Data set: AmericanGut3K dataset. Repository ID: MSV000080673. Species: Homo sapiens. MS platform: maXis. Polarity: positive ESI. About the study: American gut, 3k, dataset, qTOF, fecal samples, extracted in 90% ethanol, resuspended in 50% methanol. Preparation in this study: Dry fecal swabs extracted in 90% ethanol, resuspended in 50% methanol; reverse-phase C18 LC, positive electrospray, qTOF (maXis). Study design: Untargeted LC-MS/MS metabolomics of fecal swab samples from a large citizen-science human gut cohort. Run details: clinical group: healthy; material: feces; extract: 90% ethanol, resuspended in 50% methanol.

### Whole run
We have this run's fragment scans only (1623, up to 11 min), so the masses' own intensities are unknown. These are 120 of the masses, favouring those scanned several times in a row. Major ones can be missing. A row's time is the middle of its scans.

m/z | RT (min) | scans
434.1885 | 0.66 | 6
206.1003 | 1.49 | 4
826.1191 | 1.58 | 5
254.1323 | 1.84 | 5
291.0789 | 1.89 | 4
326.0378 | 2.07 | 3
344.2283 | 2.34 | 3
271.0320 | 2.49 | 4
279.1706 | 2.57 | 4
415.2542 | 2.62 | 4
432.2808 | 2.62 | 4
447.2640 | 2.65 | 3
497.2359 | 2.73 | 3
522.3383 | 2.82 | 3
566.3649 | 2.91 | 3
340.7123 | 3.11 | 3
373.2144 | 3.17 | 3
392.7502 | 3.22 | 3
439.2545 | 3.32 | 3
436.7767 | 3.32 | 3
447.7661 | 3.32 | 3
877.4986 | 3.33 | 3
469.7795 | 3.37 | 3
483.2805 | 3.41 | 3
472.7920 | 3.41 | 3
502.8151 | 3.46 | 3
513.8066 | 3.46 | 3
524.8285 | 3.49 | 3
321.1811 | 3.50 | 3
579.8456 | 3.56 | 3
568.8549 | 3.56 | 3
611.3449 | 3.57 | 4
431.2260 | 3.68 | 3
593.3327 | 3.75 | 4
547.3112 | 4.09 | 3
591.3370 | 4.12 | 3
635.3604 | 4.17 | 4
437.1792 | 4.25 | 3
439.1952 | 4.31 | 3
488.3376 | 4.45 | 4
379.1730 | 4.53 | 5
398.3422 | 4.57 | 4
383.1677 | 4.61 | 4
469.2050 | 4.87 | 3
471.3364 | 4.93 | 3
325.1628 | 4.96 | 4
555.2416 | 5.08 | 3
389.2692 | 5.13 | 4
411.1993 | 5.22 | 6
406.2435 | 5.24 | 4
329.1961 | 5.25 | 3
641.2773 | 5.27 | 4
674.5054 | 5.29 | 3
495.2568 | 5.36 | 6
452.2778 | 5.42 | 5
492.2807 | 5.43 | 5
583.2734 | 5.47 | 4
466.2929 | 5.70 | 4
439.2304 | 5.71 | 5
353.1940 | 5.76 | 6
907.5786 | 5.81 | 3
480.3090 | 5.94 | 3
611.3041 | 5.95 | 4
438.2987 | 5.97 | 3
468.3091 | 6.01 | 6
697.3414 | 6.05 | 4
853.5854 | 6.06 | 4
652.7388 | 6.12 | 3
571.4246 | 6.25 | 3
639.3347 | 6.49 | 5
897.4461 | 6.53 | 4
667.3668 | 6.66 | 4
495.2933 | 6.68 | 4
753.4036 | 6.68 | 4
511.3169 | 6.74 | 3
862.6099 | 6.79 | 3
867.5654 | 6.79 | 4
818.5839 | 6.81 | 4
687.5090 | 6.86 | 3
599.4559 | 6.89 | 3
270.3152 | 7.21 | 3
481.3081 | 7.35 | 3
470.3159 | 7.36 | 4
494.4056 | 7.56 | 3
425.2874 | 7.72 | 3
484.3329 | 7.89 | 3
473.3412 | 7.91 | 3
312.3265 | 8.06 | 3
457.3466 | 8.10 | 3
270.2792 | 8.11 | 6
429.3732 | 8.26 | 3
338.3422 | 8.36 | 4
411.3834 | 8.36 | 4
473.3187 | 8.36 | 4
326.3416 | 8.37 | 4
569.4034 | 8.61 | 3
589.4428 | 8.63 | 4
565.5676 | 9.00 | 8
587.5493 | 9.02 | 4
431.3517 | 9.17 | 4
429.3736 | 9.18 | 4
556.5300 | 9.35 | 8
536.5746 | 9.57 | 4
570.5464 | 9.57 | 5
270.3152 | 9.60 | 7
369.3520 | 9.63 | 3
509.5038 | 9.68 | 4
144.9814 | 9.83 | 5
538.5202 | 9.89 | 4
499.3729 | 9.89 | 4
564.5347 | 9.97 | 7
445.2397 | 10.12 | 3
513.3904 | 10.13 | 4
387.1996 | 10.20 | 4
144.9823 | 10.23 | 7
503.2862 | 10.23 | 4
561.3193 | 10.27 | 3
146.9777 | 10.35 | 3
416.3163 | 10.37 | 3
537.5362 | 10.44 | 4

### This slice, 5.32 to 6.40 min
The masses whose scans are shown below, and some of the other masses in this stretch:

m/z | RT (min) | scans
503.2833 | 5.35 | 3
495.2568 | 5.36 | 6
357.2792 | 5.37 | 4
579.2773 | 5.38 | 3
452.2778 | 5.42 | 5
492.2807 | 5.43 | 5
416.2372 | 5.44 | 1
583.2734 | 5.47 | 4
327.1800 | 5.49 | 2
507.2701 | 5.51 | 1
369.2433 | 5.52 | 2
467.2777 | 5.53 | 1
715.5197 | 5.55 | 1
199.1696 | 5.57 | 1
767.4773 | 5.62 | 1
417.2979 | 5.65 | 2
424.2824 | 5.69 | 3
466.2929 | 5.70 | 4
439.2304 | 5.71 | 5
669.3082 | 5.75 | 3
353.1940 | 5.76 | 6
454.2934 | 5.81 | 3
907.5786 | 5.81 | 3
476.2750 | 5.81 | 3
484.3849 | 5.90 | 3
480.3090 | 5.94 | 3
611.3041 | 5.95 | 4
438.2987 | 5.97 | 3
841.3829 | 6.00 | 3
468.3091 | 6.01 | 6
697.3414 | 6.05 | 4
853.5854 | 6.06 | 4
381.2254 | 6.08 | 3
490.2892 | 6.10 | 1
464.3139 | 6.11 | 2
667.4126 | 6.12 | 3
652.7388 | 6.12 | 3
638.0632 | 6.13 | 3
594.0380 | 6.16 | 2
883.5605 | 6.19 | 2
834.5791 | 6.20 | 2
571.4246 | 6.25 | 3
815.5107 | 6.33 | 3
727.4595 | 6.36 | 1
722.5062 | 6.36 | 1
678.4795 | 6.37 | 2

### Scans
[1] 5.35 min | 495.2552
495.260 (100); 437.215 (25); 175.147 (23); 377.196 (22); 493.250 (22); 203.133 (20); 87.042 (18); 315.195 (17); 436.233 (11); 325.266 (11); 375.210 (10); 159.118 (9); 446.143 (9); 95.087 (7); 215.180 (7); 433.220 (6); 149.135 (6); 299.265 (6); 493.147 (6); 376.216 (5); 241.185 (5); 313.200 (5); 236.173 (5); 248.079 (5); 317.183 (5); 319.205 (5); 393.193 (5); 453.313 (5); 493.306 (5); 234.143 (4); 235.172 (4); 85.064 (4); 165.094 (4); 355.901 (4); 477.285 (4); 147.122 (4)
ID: Low-mass fragments fit 159.118 C12H15+. Formula: undetermined. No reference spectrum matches.

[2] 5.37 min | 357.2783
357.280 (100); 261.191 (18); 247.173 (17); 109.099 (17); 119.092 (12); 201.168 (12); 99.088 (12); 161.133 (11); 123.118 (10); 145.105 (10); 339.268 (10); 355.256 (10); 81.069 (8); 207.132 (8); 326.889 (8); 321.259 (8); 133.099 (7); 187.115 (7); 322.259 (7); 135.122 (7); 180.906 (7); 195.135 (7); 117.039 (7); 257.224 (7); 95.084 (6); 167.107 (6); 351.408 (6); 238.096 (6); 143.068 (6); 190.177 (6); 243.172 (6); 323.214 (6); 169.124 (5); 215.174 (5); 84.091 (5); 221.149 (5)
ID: Precursor loses H2O to 339.268. Fragments: 339.268 C24H35O+, 321.259 C24H33+, 167.107 C10H15O2+, 161.133 C12H17+, 81.069 C6H9+. Ion formula probably C24H37O2+.

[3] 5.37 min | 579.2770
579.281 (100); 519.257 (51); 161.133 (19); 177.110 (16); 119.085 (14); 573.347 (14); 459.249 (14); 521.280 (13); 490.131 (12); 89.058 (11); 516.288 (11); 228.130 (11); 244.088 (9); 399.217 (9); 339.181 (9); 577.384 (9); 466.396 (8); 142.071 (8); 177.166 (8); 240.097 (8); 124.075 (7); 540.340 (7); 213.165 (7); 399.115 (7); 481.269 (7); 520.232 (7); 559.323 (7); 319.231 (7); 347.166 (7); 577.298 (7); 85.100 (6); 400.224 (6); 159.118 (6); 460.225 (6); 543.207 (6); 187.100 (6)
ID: Precursor loses C2H4O2 to 519.257. Peaks explained: 339.181 C18H27O6+, 161.133 C12H17+, 119.085 C9H11+. Ion formula probably C28H44NaO11+.

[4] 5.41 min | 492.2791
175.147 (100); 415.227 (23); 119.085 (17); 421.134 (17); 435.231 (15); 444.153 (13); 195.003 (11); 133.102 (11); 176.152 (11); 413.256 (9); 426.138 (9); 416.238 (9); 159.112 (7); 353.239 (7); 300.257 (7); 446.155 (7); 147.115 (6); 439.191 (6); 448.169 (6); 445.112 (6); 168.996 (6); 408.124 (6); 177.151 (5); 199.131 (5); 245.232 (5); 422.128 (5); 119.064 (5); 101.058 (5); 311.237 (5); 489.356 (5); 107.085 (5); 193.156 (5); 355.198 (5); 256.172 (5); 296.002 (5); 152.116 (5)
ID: Likely formula C23H38O10 ([M+NH4]+, ion C23H42NO10+). This scan alone may not settle the call. Confidence 0.87.

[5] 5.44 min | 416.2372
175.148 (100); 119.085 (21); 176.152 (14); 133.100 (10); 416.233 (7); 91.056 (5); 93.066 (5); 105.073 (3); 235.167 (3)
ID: Assigned product ions: 175.148 C13H19+, 119.085 C9H11+, 93.066 C2H9N2O2+. [M+H]+ of C23H33N3O2S; best candidate, uncertain: Cc1cc(C(C)(C)C)cc(C)c1CN1CCN(c2ccc(S(N)(=O)=O)cc2)CC1. Confidence 0.50.
Possible structures for C23H33N3O2S [M+H]+ (probability):
- Cc1cc(C(C)(C)C)cc(C)c1CN1CCN(c2ccc(S(N)(=O)=O)cc2)CC1 (50%)
- something else (50%)

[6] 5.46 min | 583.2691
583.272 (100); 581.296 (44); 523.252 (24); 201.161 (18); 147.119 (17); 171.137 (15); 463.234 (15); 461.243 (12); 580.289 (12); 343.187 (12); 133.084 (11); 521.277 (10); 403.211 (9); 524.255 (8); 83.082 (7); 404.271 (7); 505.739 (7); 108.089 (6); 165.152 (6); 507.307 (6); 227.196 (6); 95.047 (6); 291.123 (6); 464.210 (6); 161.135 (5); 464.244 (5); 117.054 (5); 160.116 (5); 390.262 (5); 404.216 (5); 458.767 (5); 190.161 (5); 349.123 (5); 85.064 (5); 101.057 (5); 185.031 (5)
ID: Ion formula probably C27H44NaO12+. This scan alone may not settle the call.

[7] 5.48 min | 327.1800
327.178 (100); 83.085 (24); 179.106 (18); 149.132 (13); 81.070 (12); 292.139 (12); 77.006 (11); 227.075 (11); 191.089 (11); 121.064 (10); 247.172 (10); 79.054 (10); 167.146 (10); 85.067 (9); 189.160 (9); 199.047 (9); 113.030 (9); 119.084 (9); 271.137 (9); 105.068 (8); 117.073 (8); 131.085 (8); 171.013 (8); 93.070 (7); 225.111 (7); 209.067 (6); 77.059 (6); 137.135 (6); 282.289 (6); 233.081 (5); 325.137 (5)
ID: Fragments: 179.106 C11H15O2+, 149.132 C11H17+, 83.085 C6H11+, 81.070 C6H9+. Ion formula probably C17H27O6+.

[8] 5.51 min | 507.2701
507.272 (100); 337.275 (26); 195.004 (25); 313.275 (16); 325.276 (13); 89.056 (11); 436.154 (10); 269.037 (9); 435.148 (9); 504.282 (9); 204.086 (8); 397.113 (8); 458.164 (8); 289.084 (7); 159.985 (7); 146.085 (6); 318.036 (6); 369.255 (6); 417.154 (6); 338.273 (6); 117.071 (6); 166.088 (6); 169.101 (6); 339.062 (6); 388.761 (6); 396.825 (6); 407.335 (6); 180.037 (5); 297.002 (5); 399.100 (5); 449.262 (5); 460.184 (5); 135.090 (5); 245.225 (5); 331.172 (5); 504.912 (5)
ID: The ion is C22H45NaO9P+. Another ion of the same compound would help confirm this.

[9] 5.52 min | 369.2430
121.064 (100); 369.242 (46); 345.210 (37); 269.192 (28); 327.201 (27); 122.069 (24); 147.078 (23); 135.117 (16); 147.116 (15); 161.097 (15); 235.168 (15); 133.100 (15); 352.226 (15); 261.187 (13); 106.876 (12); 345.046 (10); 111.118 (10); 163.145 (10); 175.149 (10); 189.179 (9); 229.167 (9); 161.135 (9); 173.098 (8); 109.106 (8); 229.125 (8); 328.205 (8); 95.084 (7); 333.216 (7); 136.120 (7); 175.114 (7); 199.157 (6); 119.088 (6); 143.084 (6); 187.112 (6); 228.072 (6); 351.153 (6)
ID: Assigned ions: 135.117 C10H15+, 121.064 C8H9O+. Ion formula probably C24H33O3+.

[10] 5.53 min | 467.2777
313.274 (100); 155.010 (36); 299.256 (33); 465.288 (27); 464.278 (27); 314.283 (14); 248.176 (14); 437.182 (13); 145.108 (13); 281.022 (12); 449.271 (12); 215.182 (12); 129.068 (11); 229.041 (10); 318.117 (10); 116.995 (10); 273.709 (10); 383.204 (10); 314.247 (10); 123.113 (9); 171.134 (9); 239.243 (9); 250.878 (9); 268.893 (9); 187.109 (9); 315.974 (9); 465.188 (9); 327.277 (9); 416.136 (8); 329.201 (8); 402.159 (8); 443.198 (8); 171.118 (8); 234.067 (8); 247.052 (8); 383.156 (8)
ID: Ion formula probably C22H44O8P+. This scan alone may not settle the call. Confidence 0.81.

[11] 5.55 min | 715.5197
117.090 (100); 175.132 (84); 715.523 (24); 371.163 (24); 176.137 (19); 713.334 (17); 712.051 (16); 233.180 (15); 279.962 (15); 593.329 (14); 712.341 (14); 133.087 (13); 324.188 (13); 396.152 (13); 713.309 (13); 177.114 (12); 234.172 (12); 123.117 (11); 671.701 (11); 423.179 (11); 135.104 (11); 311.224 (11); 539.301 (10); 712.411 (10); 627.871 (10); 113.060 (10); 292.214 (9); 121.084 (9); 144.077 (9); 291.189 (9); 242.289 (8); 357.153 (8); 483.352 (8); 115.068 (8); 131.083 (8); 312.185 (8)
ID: Assigned ions: 175.132 C9H19O3+, 117.090 C6H13O2+. Ion formula probably C36H75O13+.

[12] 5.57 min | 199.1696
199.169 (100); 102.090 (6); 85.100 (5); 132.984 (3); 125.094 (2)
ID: The ion is C12H23O2+. This scan alone may not settle the call.

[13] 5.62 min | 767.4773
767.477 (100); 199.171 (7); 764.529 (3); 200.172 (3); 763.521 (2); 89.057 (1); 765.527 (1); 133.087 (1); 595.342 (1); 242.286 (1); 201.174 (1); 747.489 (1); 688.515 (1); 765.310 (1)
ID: Ion formula probably C36H72NaO15+. This scan alone may not settle the call.

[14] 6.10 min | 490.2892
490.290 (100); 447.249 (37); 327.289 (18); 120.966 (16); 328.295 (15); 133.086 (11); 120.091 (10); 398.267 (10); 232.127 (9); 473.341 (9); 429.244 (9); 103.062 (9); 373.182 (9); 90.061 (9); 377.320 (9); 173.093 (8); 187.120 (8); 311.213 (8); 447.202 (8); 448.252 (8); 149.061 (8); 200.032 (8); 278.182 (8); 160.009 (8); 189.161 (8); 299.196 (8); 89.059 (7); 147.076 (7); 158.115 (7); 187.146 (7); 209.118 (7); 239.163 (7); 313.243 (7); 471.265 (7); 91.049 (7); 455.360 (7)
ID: Ion formula probably C22H46NNaO7P+.

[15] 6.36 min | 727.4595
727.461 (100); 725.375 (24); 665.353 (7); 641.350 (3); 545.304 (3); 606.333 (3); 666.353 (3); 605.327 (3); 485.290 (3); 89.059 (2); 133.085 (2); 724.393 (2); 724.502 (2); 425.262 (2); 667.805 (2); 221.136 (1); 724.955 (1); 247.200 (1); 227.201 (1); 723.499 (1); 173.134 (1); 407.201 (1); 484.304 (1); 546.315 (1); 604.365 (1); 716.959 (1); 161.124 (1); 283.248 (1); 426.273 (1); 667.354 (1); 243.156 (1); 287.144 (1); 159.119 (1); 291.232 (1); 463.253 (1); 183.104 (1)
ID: The ion is C37H68NaO12+. Another ion of the same compound would help confirm this.

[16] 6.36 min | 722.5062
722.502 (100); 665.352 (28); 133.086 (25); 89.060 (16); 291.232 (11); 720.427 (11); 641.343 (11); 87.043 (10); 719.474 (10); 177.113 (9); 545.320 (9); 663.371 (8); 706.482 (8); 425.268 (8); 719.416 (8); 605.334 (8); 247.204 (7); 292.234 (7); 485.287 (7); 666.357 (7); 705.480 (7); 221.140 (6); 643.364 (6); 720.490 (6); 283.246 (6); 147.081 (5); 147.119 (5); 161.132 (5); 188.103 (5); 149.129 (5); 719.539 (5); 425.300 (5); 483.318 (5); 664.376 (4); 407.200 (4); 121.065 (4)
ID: Precursor loses NH3 to 705.480. Ion formula probably C37H72NO12+.

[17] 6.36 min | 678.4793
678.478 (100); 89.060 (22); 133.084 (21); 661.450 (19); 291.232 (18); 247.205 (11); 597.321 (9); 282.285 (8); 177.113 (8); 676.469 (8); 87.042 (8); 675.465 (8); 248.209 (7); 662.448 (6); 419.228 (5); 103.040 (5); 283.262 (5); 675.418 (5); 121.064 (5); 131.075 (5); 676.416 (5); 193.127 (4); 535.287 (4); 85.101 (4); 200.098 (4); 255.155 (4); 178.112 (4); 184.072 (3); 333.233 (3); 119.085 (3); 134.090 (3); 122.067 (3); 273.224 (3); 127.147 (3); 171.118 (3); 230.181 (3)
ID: Precursor loses NH3 to 661.450. Ion formula probably C35H68NO11+. This scan alone may not settle the call.

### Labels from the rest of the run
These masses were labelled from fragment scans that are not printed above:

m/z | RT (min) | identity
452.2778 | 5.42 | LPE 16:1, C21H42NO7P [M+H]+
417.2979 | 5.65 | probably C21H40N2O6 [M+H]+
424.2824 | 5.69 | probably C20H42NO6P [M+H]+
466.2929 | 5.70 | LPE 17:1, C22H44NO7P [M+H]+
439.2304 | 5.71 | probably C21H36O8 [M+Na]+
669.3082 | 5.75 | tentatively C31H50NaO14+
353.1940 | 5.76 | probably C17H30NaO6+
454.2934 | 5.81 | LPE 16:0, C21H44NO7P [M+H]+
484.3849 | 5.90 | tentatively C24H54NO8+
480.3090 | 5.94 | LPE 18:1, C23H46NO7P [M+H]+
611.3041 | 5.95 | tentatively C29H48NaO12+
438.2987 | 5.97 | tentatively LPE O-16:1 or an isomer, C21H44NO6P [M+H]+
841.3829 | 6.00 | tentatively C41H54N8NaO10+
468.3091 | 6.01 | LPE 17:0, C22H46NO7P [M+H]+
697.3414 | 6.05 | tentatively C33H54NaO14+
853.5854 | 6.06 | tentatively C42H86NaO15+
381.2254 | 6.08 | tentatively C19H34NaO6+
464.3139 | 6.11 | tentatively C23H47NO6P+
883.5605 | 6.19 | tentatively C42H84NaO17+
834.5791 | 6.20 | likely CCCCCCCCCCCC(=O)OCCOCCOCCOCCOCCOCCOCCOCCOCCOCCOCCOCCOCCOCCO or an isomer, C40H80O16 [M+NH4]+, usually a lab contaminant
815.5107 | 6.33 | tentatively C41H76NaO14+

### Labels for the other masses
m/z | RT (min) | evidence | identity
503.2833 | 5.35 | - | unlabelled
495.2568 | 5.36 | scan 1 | unlabelled
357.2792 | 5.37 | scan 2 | tentatively C24H37O2+
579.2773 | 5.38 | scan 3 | tentatively C28H44NaO11+
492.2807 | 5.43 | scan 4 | probably C23H38O10 [M+NH4]+
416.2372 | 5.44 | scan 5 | tentatively Cc1cc(C(C)(C)C)cc(C)c1CN1CCN(c2ccc(S(N)(=O)=O)cc2)CC1, C23H33N3O2S [M+H]+
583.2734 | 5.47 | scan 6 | tentatively C27H44NaO12+
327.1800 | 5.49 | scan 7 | tentatively C17H27O6+
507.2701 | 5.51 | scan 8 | probably C22H45NaO9P+
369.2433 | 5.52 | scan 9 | tentatively C24H33O3+
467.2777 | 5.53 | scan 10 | tentatively C22H44O8P+
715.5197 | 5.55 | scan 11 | tentatively C36H75O13+
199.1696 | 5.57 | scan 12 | probably C12H23O2+
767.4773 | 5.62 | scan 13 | tentatively C36H72NaO15+
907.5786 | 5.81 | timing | probably [2M+H]+ of the molecule that gives 454.2934 (LPE 16:0)
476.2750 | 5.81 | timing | probably [M+Na]+ of the molecule that gives 454.2934 (LPE 16:0)
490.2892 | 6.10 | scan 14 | tentatively C22H46NNaO7P+
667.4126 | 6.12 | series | likely a PEG-type polymer or detergent, in a series with steps of C2H4O
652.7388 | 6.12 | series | likely a PEG-type polymer or detergent, in a series with steps of C2H4O
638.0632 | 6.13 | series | likely a PEG-type polymer or detergent, in a series with steps of C2H4O
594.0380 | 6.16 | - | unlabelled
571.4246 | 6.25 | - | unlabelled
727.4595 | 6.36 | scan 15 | probably C37H68NaO12+
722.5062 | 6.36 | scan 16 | tentatively C37H72NO12+, in a PEG-type series, so probably a contaminant
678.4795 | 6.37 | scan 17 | tentatively C35H68NO11+, in a PEG-type series, so probably a contaminant

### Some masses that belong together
- At 5.81 min, 3 masses probably come from one molecule, LPE 16:0 (C21H44NO7P): 454.2934 [M+H]+, 476.2750 [M+Na]+ and 907.5786 [2M+H]+.